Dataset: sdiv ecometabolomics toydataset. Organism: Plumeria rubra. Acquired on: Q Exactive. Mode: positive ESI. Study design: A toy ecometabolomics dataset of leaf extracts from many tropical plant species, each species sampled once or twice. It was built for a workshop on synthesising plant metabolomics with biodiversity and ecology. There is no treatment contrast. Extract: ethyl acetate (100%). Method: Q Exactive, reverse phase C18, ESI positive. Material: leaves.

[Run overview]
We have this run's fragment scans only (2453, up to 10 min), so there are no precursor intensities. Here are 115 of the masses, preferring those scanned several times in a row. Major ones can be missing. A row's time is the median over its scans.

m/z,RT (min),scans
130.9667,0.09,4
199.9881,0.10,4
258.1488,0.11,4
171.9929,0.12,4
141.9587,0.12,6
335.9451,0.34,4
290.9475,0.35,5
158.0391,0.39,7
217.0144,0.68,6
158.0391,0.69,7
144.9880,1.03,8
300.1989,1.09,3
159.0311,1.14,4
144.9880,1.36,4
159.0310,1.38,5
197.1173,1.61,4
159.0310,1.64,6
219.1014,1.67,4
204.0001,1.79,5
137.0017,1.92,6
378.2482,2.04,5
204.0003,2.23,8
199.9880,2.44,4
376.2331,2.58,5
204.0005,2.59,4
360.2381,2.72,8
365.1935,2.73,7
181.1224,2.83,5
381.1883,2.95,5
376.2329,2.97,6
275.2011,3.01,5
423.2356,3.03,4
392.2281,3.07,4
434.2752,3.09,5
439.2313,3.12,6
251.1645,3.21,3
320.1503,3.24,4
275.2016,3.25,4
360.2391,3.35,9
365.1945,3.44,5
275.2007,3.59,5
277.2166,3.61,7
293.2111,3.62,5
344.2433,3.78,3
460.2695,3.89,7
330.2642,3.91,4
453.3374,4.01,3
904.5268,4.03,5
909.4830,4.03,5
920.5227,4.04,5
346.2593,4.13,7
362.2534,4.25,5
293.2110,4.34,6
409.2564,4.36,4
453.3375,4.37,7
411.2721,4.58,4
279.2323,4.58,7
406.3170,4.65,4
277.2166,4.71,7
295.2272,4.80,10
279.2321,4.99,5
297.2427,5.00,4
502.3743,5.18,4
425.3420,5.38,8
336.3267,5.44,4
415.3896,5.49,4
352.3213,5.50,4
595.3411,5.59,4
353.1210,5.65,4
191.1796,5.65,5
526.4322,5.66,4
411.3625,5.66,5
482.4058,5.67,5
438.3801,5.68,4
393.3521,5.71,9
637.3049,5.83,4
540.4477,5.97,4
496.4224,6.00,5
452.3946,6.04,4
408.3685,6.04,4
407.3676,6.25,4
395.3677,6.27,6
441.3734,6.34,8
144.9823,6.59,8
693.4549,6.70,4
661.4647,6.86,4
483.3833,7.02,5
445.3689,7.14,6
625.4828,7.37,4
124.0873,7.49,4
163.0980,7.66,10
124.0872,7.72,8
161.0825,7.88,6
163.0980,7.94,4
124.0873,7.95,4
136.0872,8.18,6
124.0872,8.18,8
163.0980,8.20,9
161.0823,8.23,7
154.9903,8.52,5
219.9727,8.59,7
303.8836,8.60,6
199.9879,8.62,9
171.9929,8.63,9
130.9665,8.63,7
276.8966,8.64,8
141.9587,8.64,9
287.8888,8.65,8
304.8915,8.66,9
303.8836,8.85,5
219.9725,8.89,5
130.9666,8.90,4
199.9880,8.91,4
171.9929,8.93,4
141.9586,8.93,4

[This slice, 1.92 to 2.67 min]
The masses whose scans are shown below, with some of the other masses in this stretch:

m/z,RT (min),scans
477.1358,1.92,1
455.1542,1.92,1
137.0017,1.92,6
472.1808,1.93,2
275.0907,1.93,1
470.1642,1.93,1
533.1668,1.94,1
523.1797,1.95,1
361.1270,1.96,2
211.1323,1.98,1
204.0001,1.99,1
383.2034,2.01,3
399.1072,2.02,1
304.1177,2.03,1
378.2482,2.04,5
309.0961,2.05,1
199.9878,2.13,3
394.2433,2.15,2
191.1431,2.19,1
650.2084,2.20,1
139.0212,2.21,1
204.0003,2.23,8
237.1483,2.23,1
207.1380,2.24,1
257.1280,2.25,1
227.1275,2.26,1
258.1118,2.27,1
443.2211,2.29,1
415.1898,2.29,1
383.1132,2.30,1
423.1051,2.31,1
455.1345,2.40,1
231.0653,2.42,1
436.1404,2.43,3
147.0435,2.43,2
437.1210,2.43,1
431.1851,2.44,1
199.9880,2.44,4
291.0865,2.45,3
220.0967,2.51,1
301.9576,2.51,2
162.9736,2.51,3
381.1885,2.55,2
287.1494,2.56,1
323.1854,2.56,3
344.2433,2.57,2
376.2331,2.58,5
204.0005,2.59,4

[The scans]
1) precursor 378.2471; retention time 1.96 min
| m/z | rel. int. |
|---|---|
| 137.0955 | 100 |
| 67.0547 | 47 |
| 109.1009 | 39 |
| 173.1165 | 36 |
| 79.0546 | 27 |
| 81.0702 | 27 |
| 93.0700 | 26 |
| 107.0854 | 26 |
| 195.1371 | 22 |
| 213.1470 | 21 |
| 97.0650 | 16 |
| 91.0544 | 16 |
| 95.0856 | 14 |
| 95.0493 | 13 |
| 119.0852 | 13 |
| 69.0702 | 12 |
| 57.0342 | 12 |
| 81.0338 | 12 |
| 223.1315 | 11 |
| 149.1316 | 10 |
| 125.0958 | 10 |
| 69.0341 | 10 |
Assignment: Likely formula C18H32O7 ([M+NH4]+, ion C18H36NO7+). Confidence 0.97.
Peak formulas, by exact mass:
  m/z 57.0342 C3H5O+
  m/z 67.0547 C5H7+
  m/z 69.0341 C4H5O+
  m/z 69.0702 C5H9+
  m/z 79.0546 C6H7+
  m/z 81.0338 C5H5O+
  m/z 81.0702 C6H9+
  m/z 91.0544 C7H7+
  m/z 93.0700 C7H9+
  m/z 95.0493 C6H7O+
  m/z 95.0856 C7H11+
  m/z 97.0650 C6H9O+
  m/z 107.0854 C8H11+
  m/z 109.1009 C8H13+
  m/z 119.0852 C9H11+
  m/z 125.0958 C8H13O+
  m/z 137.0955 C9H13O+

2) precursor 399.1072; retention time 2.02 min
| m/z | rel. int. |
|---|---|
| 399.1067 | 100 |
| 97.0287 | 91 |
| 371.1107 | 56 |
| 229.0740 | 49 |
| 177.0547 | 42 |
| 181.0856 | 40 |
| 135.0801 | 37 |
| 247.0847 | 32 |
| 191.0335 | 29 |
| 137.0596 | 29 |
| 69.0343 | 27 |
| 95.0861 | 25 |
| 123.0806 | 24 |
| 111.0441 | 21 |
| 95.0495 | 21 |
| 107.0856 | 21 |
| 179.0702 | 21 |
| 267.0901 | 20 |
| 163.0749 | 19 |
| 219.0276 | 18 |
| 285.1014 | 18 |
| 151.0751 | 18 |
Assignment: Likely formula C21H18O8 ([M+H]+, ion C21H19O8+). Confidence 0.77.
Peak formulas, by exact mass:
  m/z 69.0343 C4H5O+
  m/z 95.0495 C6H7O+
  m/z 95.0861 C7H11+
  m/z 97.0287 C5H5O2+
  m/z 107.0856 C8H11+
  m/z 111.0441 C6H7O2+
  m/z 123.0806 C8H11O+
  m/z 135.0801 C9H11O+
  m/z 137.0596 C8H9O2+
  m/z 151.0751 C9H11O2+
  m/z 163.0749 C10H11O2+
  m/z 177.0547 C10H9O3+
  m/z 179.0702 C10H11O3+
  m/z 181.0856 C10H13O3+
  m/z 191.0335 C10H7O4+
  m/z 399.1067 precursor

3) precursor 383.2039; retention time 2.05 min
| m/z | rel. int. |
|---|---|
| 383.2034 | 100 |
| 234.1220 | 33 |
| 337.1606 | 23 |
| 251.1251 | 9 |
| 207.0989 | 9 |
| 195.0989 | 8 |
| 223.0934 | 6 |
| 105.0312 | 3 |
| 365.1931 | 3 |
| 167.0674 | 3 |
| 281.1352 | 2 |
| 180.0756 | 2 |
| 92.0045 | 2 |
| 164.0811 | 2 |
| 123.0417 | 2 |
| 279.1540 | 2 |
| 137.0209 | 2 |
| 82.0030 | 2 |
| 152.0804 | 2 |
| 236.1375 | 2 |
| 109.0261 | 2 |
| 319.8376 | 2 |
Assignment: Appears at about the same time as scan 1, and the two masses fit one molecule, C18H32O7, as [M+NH4]+ there and [M+Na]+ here. So this ion is probably C18H32NaO7+.
Peak formulas, by exact mass:
  m/z 105.0312 C5H6NaO+
  m/z 109.0261 C4H6NaO2+
  m/z 123.0417 C5H8NaO2+
  m/z 137.0209 C5H6NaO3+
  m/z 167.0674 C7H12NaO3+
  m/z 195.0989 C9H16NaO3+
  m/z 207.0989 C10H16NaO3+
  m/z 223.0934 C10H16NaO4+
  m/z 251.1251 C12H20NaO4+
  m/z 281.1352 C13H22NaO5+
  m/z 365.1931 C18H30NaO6+ (H2O lost)
  m/z 383.2034 precursor

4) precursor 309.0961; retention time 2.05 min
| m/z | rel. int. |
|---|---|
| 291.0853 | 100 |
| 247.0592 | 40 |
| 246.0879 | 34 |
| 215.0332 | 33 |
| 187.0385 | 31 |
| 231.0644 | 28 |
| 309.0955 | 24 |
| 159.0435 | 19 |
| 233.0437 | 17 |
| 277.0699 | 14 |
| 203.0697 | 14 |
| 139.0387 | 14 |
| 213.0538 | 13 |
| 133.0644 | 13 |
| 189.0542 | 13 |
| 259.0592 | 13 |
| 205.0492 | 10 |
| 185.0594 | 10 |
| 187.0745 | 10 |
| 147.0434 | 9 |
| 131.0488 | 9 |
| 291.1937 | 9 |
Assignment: Ion formula probably C15H17O7+. Confidence 0.58.
Possible structures for C15H16O7 [M+H]+ (probability):
  Phomopsichin D, COC(=O)c1cc(O)cc2oc(CC(C)O)c(CO)c(=O)c12, p=0.34
  COC(=O)C1=COC2OC3C(C(C)O)C(=O)OC34C=CC1C24, p=0.15
  something else, p=0.51
Peak formulas, by exact mass:
  m/z 131.0488 C9H7O+
  m/z 133.0644 C9H9O+
  m/z 139.0387 C7H7O3+
  m/z 147.0434 C9H7O2+
  m/z 159.0435 C10H7O2+
  m/z 185.0594 C12H9O2+
  m/z 187.0385 C11H7O3+
  m/z 189.0542 C11H9O3+
  m/z 203.0697 C12H11O3+
  m/z 205.0492 C11H9O4+
  m/z 213.0538 C13H9O3+
  m/z 215.0332 C12H7O4+
  m/z 231.0644 C13H11O4+ (C2H6O3 lost)
  m/z 233.0437 C12H9O5+ (C3H8O2 lost)
  m/z 246.0879 C14H14O4+•
  m/z 247.0592 C13H11O5+ (C2H6O2 lost)
  m/z 259.0592 C14H11O5+
  m/z 277.0699 C14H13O6+ (CH4O lost)
  m/z 291.0853 C15H15O6+ (H2O lost)
  m/z 309.0955 precursor

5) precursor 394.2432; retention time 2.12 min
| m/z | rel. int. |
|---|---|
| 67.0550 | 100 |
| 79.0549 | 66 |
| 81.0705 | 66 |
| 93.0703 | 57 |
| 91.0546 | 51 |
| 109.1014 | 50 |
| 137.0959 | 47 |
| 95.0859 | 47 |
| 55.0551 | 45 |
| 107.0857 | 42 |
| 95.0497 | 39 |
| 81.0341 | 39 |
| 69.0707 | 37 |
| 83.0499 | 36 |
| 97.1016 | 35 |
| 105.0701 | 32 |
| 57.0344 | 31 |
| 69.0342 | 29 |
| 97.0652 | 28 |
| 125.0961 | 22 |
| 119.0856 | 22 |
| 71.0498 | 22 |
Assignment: Ion C18H36NO8+; neutral C18H32O8, RDBE 3; structure open.
Peak formulas, by exact mass:
  m/z 55.0551 C4H7+
  m/z 57.0344 C3H5O+
  m/z 67.0550 C5H7+
  m/z 69.0342 C4H5O+
  m/z 69.0707 C5H9+
  m/z 71.0498 C4H7O+
  m/z 79.0549 C6H7+
  m/z 81.0341 C5H5O+
  m/z 81.0705 C6H9+
  m/z 83.0499 C5H7O+
  m/z 91.0546 C7H7+
  m/z 93.0703 C7H9+
  m/z 95.0497 C6H7O+
  m/z 95.0859 C7H11+
  m/z 97.0652 C6H9O+
  m/z 97.1016 C7H13+
  m/z 105.0701 C8H9+
  m/z 107.0857 C8H11+
  m/z 109.1014 C8H13+
  m/z 119.0856 C9H11+
  m/z 125.0961 C8H13O+
  m/z 137.0959 C9H13O+

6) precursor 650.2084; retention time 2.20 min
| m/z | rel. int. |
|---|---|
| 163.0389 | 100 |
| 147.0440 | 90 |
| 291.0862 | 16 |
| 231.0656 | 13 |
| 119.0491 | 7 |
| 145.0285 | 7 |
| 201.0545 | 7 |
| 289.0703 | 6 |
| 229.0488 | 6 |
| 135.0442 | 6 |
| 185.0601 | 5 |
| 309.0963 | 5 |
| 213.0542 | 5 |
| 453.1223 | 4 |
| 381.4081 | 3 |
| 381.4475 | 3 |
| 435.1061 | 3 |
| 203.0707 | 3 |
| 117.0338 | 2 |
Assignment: Ion formula probably C30H36NO15+. Confidence 0.80.
Peak formulas, by exact mass:
  m/z 119.0491 C8H7O+
  m/z 135.0442 C8H7O2+
  m/z 145.0285 C9H5O2+
  m/z 147.0440 C9H7O2+
  m/z 163.0389 C9H7O3+
  m/z 185.0601 C12H9O2+
  m/z 201.0545 C12H9O3+
  m/z 213.0542 C13H9O3+
  m/z 229.0488 C13H9O4+
  m/z 231.0656 C13H11O4+
  m/z 289.0703 C15H13O6+
  m/z 291.0862 C15H15O6+
  m/z 309.0963 C15H17O7+

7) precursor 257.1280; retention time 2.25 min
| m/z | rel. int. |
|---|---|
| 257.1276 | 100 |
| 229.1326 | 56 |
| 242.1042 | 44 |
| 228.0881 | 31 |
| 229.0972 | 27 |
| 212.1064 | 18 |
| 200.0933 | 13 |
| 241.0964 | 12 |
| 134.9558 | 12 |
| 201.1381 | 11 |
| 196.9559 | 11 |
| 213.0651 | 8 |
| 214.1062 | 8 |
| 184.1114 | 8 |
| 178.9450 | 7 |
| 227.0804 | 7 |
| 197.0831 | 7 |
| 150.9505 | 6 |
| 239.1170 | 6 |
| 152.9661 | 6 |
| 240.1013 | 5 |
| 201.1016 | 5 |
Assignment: Composition C15H17N2O2+; not identified further. Confidence 1.00.
Peak formulas, by exact mass:
  m/z 184.1114 C13H14N+ (C2H3NO2 lost)
  m/z 197.0831 C13H11NO+•
  m/z 201.1016 C12H13N2O+ (C3H4O lost)
  m/z 201.1381 C13H17N2+ (C2O2 lost)
  m/z 212.1064 C14H14NO+ (CH3NO lost)
  m/z 213.0651 C12H9N2O2+ (C3H8 lost)
  m/z 229.0972 C13H13N2O2+ (C2H4 lost)
  m/z 229.1326 C14H17N2O+ (CO lost)
  m/z 239.1170 C15H15N2O+ (H2O lost)
  m/z 240.1013 C15H14NO2+ (NH3 lost)
  m/z 241.0964 C14H13N2O2+ (CH4 lost)
  m/z 242.1042 C14H14N2O2+•
  m/z 257.1276 precursor

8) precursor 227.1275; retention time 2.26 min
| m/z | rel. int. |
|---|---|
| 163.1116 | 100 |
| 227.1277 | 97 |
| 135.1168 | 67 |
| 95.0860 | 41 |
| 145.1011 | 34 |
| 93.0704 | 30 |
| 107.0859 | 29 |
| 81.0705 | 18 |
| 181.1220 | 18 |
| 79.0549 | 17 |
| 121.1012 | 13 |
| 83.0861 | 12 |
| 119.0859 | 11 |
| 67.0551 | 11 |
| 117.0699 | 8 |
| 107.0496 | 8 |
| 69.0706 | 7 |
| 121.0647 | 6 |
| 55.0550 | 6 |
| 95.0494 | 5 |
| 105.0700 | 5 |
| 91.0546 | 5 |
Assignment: Composition C12H19O4+; not identified further. Confidence 1.00.
Peak formulas, by exact mass:
  m/z 55.0550 C4H7+
  m/z 67.0551 C5H7+
  m/z 69.0706 C5H9+
  m/z 79.0549 C6H7+
  m/z 81.0705 C6H9+
  m/z 83.0861 C6H11+
  m/z 91.0546 C7H7+
  m/z 93.0704 C7H9+
  m/z 95.0494 C6H7O+
  m/z 95.0860 C7H11+
  m/z 105.0700 C8H9+
  m/z 107.0496 C7H7O+
  m/z 107.0859 C8H11+
  m/z 117.0699 C9H9+
  m/z 119.0859 C9H11+
  m/z 121.0647 C8H9O+
  m/z 121.1012 C9H13+
  m/z 135.1168 C10H15+ (C2H4O4 lost)
  m/z 145.1011 C11H13+
  m/z 163.1116 C11H15O+ (CH2O2 + H2O lost)
  m/z 181.1220 C11H17O2+ (CH2O2 lost)
  m/z 227.1277 precursor

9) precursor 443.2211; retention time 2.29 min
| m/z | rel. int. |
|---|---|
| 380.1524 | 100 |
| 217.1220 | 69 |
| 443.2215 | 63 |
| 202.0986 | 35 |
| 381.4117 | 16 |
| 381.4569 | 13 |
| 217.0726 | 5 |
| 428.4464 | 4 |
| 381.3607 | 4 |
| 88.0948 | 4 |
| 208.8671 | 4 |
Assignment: Tentative formulas, best first: C24H32ClN4O2+, score 0.10. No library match.

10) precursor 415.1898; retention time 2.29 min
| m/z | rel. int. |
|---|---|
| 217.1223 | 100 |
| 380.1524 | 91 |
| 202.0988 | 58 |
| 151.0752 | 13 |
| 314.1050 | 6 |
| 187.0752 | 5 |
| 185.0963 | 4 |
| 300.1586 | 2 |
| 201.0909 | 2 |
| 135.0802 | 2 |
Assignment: Precursor loses H2O + NH3 to 380.1524. Tentative formulas, best first: C22H28ClN4O2+, score 0.15. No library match.

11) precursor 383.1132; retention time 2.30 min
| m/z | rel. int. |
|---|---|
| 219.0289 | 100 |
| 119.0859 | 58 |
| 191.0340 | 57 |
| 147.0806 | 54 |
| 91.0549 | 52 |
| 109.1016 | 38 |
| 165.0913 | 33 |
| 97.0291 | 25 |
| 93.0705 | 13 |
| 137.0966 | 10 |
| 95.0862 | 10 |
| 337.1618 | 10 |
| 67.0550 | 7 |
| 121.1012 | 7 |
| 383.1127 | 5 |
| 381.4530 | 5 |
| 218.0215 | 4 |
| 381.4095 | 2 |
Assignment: Likely formula C21H18O7 ([M+H]+, ion C21H19O7+). Confidence 0.91.
Possible structures for C21H18O7 [M+H]+ (probability):
  CC(=CCOc1c2ccoc2c(O)c2oc(=O)ccc12)CC1C=C(C)C(=O)O1 (in silico), p=0.13
  CC(=CCOc1c2occc2c(O)c2ccc(=O)oc12)CC1C=C(C)C(=O)O1 (in silico), p=0.08
  something else, p=0.79
Peak formulas, by exact mass:
  m/z 67.0550 C5H7+
  m/z 91.0549 C7H7+
  m/z 93.0705 C7H9+
  m/z 95.0862 C7H11+
  m/z 97.0291 C5H5O2+
  m/z 119.0859 C9H11+
  m/z 121.1012 C9H13+
  m/z 137.0966 C9H13O+
  m/z 147.0806 C10H11O+
  m/z 165.0913 C10H13O2+
  m/z 191.0340 C10H7O4+
  m/z 219.0289 C11H7O5+
  m/z 383.1127 precursor

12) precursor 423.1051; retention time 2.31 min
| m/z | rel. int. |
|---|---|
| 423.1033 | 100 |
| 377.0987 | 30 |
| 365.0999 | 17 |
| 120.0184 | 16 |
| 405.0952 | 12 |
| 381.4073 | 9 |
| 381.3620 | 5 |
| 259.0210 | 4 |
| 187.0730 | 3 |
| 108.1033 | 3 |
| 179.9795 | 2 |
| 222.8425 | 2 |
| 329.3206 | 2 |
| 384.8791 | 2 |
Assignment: Precursor loses H2O to 405.0952, CH2O2 to 377.0987. Tentative formulas, best first: C21H20NaO8+, score 0.72. Top candidate: [M+Na]+ of C21H20O8. Assuming C21H20NaO8+: fragment formulas: 405.0952 C21H18NaO7+, 377.0987 C20H18NaO6+, 365.0999 C19H18NaO6+, 259.0210 C11H8NaO6+, 187.0730 C10H12NaO2+. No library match.

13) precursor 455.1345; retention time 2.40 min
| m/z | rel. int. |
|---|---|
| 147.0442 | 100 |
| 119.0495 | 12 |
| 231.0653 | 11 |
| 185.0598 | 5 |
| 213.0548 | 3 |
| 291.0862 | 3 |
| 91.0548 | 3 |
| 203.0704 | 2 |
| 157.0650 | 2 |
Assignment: Level 3: related to the [M+H-H2O]+ ion of [4-acetyloxy-2,5-dihydroxy-6-(hydroxymethyl)oxan-3-yl] (E)-3-(4-hydroxyphenyl)prop-2-enoate, CC(=O)OC1C(O)C(CO)OC(O)C1OC(=O)C=Cc1ccc(O)cc1, with +C7H4O (+104.0262 Da). That gives C24H23O9+. The link is tentative.
Peak formulas, by exact mass:
  m/z 91.0548 C7H7+
  m/z 119.0495 C8H7O+
  m/z 147.0442 C9H7O2+
  m/z 157.0650 C11H9O+
  m/z 185.0598 C12H9O2+
  m/z 213.0548 C13H9O3+
  m/z 231.0653 C13H11O4+
  m/z 291.0862 C15H15O6+

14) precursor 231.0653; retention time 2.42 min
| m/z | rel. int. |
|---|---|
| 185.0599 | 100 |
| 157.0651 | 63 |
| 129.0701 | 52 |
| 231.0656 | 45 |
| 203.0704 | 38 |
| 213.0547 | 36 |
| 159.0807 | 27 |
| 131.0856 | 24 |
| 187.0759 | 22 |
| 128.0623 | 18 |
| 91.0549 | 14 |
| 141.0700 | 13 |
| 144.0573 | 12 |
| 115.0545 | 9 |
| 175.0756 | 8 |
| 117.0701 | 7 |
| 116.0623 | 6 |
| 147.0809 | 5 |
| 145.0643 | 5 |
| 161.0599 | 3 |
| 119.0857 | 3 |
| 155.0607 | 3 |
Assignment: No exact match. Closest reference: Plumericin, CC=C1C(=O)OC23C=CC4C(C(=O)OC)=COC(OC12)C43 ([M+H-H2O]+ 273.0757), shifted by -42.0106 (-C2H2O). Ion formula C13H11O4+. The formula is firmer than the structure.
Peak formulas, by exact mass:
  m/z 115.0545 C9H7+
  m/z 117.0701 C9H9+
  m/z 128.0623 C10H8+•
  m/z 129.0701 C10H9+
  m/z 141.0700 C11H9+ (C2H2O4 lost)
  m/z 145.0643 C10H9O+ (C3H2O3 lost)
  m/z 157.0651 C11H9O+ (C2H2O3 lost)
  m/z 161.0599 C10H9O2+ (C3H2O2 lost)
  m/z 185.0599 C12H9O2+ (CH2O2 lost)
  m/z 187.0759 C12H11O2+ (CO2 lost)
  m/z 203.0704 C12H11O3+ (CO lost)
  m/z 213.0547 C13H9O3+ (H2O lost)
  m/z 231.0656 precursor

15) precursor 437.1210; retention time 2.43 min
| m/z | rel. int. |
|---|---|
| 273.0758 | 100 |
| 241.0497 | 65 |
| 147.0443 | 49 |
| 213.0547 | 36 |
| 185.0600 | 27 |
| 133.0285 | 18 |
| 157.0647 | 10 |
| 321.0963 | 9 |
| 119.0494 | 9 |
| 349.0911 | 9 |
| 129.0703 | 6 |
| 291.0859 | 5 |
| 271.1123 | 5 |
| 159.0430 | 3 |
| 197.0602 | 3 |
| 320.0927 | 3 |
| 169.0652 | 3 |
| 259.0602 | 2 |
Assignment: Composition C24H21O8+; not identified further. Confidence 0.97.
Peak formulas, by exact mass:
  m/z 119.0494 C8H7O+
  m/z 129.0703 C10H9+
  m/z 133.0285 C8H5O2+
  m/z 147.0443 C9H7O2+
  m/z 157.0647 C11H9O+
  m/z 185.0600 C12H9O2+
  m/z 213.0547 C13H9O3+
  m/z 241.0497 C14H9O4+
  m/z 271.1123 C20H15O+
  m/z 273.0758 C15H13O5+
  m/z 291.0859 C15H15O6+
  m/z 321.0963 C16H17O7+
  m/z 349.0911 C17H17O8+ (C7H4 lost)

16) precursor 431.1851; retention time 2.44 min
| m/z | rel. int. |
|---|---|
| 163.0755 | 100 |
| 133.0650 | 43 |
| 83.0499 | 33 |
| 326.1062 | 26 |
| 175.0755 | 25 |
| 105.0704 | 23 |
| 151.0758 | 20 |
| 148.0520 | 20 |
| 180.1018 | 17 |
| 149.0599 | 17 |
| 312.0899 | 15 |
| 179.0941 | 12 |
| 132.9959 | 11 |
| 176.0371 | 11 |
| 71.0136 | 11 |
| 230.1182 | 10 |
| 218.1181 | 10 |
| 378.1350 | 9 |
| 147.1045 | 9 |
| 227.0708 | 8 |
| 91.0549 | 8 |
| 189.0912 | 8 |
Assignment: Low-mass fragments fit 105.0704 C8H9+, 91.0549 C7H7+, 83.0499 C5H7O+, 71.0136 C3H3O2+. Tentative formulas, best first: C19H31N2O7S+, score 0.11. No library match.

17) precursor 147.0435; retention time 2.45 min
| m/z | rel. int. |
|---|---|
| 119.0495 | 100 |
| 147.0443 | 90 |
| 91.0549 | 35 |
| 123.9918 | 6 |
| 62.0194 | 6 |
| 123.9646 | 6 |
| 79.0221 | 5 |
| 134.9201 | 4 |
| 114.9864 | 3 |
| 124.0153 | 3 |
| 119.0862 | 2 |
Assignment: Composition C9H7O2+; not identified further. Confidence 1.00.
Peak formulas, by exact mass:
  m/z 91.0549 C7H7+ (C2O2 lost)
  m/z 119.0495 C8H7O+ (CO lost)
  m/z 147.0443 precursor

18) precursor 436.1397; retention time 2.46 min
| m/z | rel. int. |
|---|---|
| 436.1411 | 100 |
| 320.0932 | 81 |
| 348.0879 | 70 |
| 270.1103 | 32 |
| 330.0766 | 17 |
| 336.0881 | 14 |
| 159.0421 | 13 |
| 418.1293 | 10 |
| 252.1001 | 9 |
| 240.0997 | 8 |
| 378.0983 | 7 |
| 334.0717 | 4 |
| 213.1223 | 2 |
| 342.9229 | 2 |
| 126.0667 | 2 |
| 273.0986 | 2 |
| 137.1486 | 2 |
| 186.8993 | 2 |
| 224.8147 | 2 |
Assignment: Precursor loses H2O to 418.1293. No formula scored well. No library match.

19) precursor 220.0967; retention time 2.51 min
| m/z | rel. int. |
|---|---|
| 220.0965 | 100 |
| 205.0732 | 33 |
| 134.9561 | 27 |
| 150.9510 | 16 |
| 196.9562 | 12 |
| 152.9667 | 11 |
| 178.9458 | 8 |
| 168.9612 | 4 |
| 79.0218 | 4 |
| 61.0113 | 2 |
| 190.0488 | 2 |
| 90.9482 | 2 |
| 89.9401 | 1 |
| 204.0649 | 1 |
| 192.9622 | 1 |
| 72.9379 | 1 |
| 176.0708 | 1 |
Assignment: Ion formula probably C12H14NO3+.

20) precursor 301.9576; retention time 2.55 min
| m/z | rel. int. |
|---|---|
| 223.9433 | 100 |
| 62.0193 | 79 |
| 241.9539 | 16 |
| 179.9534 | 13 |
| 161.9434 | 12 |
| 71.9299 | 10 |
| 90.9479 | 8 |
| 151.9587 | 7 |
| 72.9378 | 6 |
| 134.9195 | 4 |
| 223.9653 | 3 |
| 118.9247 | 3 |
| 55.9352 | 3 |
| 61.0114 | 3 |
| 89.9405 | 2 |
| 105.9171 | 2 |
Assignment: Reads as inorganic or metal-containing ion. Confidence 0.80.

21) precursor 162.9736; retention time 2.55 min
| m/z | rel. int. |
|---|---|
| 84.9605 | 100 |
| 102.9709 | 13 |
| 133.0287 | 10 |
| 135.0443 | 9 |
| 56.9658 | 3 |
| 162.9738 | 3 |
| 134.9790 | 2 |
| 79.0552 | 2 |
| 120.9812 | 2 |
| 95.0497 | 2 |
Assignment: Probably not a sample metabolite as such: calcium adduct ion, CaC3H7O3S+. Confidence 0.60.

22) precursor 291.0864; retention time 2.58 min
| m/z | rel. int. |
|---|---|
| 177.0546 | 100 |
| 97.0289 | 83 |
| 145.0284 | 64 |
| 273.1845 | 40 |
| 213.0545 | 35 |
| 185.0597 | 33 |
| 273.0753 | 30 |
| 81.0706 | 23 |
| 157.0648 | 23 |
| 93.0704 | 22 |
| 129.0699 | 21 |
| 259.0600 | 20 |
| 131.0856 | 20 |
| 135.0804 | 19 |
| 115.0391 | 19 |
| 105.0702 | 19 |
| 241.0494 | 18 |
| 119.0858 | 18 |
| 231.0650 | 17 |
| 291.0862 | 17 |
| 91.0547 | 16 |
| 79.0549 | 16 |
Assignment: Likely Plumericin, CC=C1C(=O)OC23C=CC4C(C(=O)OC)=COC(OC12)C43 (C15H14O6, [M+H]+). Confidence 0.82.
Possible structures for C15H14O6 [M+H]+ (probability):
  Plumericin, CC=C1C(=O)OC23C=CC4C(C(=O)OC)=COC(OC12)C43, p=0.82
  COC(=O)C(=COC1C=C(C)C(=O)O1)c1ccc(O)cc1, p=0.07
  something else, p=0.11
Peak formulas, by exact mass:
  m/z 79.0549 C6H7+
  m/z 81.0706 C6H9+
  m/z 91.0547 C7H7+
  m/z 93.0704 C7H9+
  m/z 97.0289 C5H5O2+
  m/z 105.0702 C8H9+
  m/z 115.0391 C5H7O3+
  m/z 119.0858 C9H11+
  m/z 129.0699 C10H9+
  m/z 131.0856 C10H11+
  m/z 135.0804 C9H11O+
  m/z 145.0284 C9H5O2+
  m/z 157.0648 C11H9O+
  m/z 177.0546 C10H9O3+
  m/z 185.0597 C12H9O2+
  m/z 213.0545 C13H9O3+ (C2H6O3 lost)
  m/z 231.0650 C13H11O4+ (C2H4O2 lost)
  m/z 241.0494 C14H9O4+
  m/z 259.0600 C14H11O5+ (CH4O lost)
  m/z 273.0753 C15H13O5+ (H2O lost)
  m/z 291.0862 precursor

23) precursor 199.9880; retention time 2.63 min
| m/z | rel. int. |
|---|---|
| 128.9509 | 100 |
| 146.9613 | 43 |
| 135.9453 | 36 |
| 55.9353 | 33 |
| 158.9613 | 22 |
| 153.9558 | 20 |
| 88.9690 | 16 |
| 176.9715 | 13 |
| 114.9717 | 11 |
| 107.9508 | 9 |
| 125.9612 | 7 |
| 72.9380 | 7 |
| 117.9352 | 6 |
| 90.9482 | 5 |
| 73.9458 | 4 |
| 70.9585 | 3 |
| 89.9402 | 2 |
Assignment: Reads as inorganic or metal-containing ion. Confidence 0.80.

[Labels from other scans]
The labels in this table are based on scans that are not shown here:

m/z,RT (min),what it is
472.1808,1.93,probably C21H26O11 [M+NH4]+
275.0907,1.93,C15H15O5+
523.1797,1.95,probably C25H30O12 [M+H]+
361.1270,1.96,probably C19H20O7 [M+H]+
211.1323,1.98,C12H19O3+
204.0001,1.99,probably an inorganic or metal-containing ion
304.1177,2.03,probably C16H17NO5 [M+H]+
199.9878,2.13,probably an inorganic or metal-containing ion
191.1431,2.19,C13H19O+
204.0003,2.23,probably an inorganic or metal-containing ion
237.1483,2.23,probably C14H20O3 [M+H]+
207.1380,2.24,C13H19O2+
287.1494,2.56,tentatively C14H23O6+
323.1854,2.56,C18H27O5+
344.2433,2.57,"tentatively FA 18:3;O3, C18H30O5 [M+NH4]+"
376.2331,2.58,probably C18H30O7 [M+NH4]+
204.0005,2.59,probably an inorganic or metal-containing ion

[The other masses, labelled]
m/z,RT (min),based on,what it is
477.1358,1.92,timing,probably [M+Na]+ of the molecule that gives 472.1808 (C21H26O11)
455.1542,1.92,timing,probably [M+H]+ of the molecule that gives 472.1808 (C21H26O11)
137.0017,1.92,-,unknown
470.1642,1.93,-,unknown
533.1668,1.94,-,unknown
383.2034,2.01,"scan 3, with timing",probably [M+Na]+ of the molecule that gives 378.2482 (C18H32O7)
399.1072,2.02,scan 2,probably C21H18O8 [M+H]+
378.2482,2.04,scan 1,probably C18H32O7 [M+NH4]+
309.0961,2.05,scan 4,tentatively C15H17O7+
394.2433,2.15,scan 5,C18H36NO8+
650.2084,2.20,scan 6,tentatively C30H36NO15+
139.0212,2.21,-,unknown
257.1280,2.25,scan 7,C15H17N2O2+
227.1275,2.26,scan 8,C12H19O4+
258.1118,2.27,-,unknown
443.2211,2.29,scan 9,unknown
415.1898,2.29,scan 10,unknown
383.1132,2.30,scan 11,probably C21H18O7 [M+H]+
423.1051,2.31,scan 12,unknown
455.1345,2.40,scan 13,C24H23O9+
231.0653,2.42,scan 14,C13H11O4+
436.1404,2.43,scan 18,unknown
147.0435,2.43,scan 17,C9H7O2+
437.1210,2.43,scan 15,C24H21O8+
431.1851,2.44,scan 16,unknown
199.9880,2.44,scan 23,probably an inorganic or metal-containing ion
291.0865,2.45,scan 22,"likely Plumericin, C15H14O6 [M+H]+"
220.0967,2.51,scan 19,tentatively C12H14NO3+
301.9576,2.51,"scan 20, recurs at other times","probably an inorganic or metal-containing ion (perhaps background, or a peak's tail)"
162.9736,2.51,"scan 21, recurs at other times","probably a calcium adduct ion (perhaps background, or a peak's tail)"
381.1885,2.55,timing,probably [M+Na]+ of the molecule that gives 376.2331 (C18H30O7)

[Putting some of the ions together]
- At 1.93 min, 3 masses probably come from one molecule, C21H26O11: 472.1808 [M+NH4]+, 455.1542 [M+H]+ and 477.1358 [M+Na]+.
- At 2.04 min, 2 masses probably come from one molecule, C18H32O7: 378.2482 [M+NH4]+ and 383.2034 [M+Na]+.
- At 2.58 min, 2 masses probably come from one molecule, C18H30O7: 376.2331 [M+NH4]+ and 381.1885 [M+Na]+.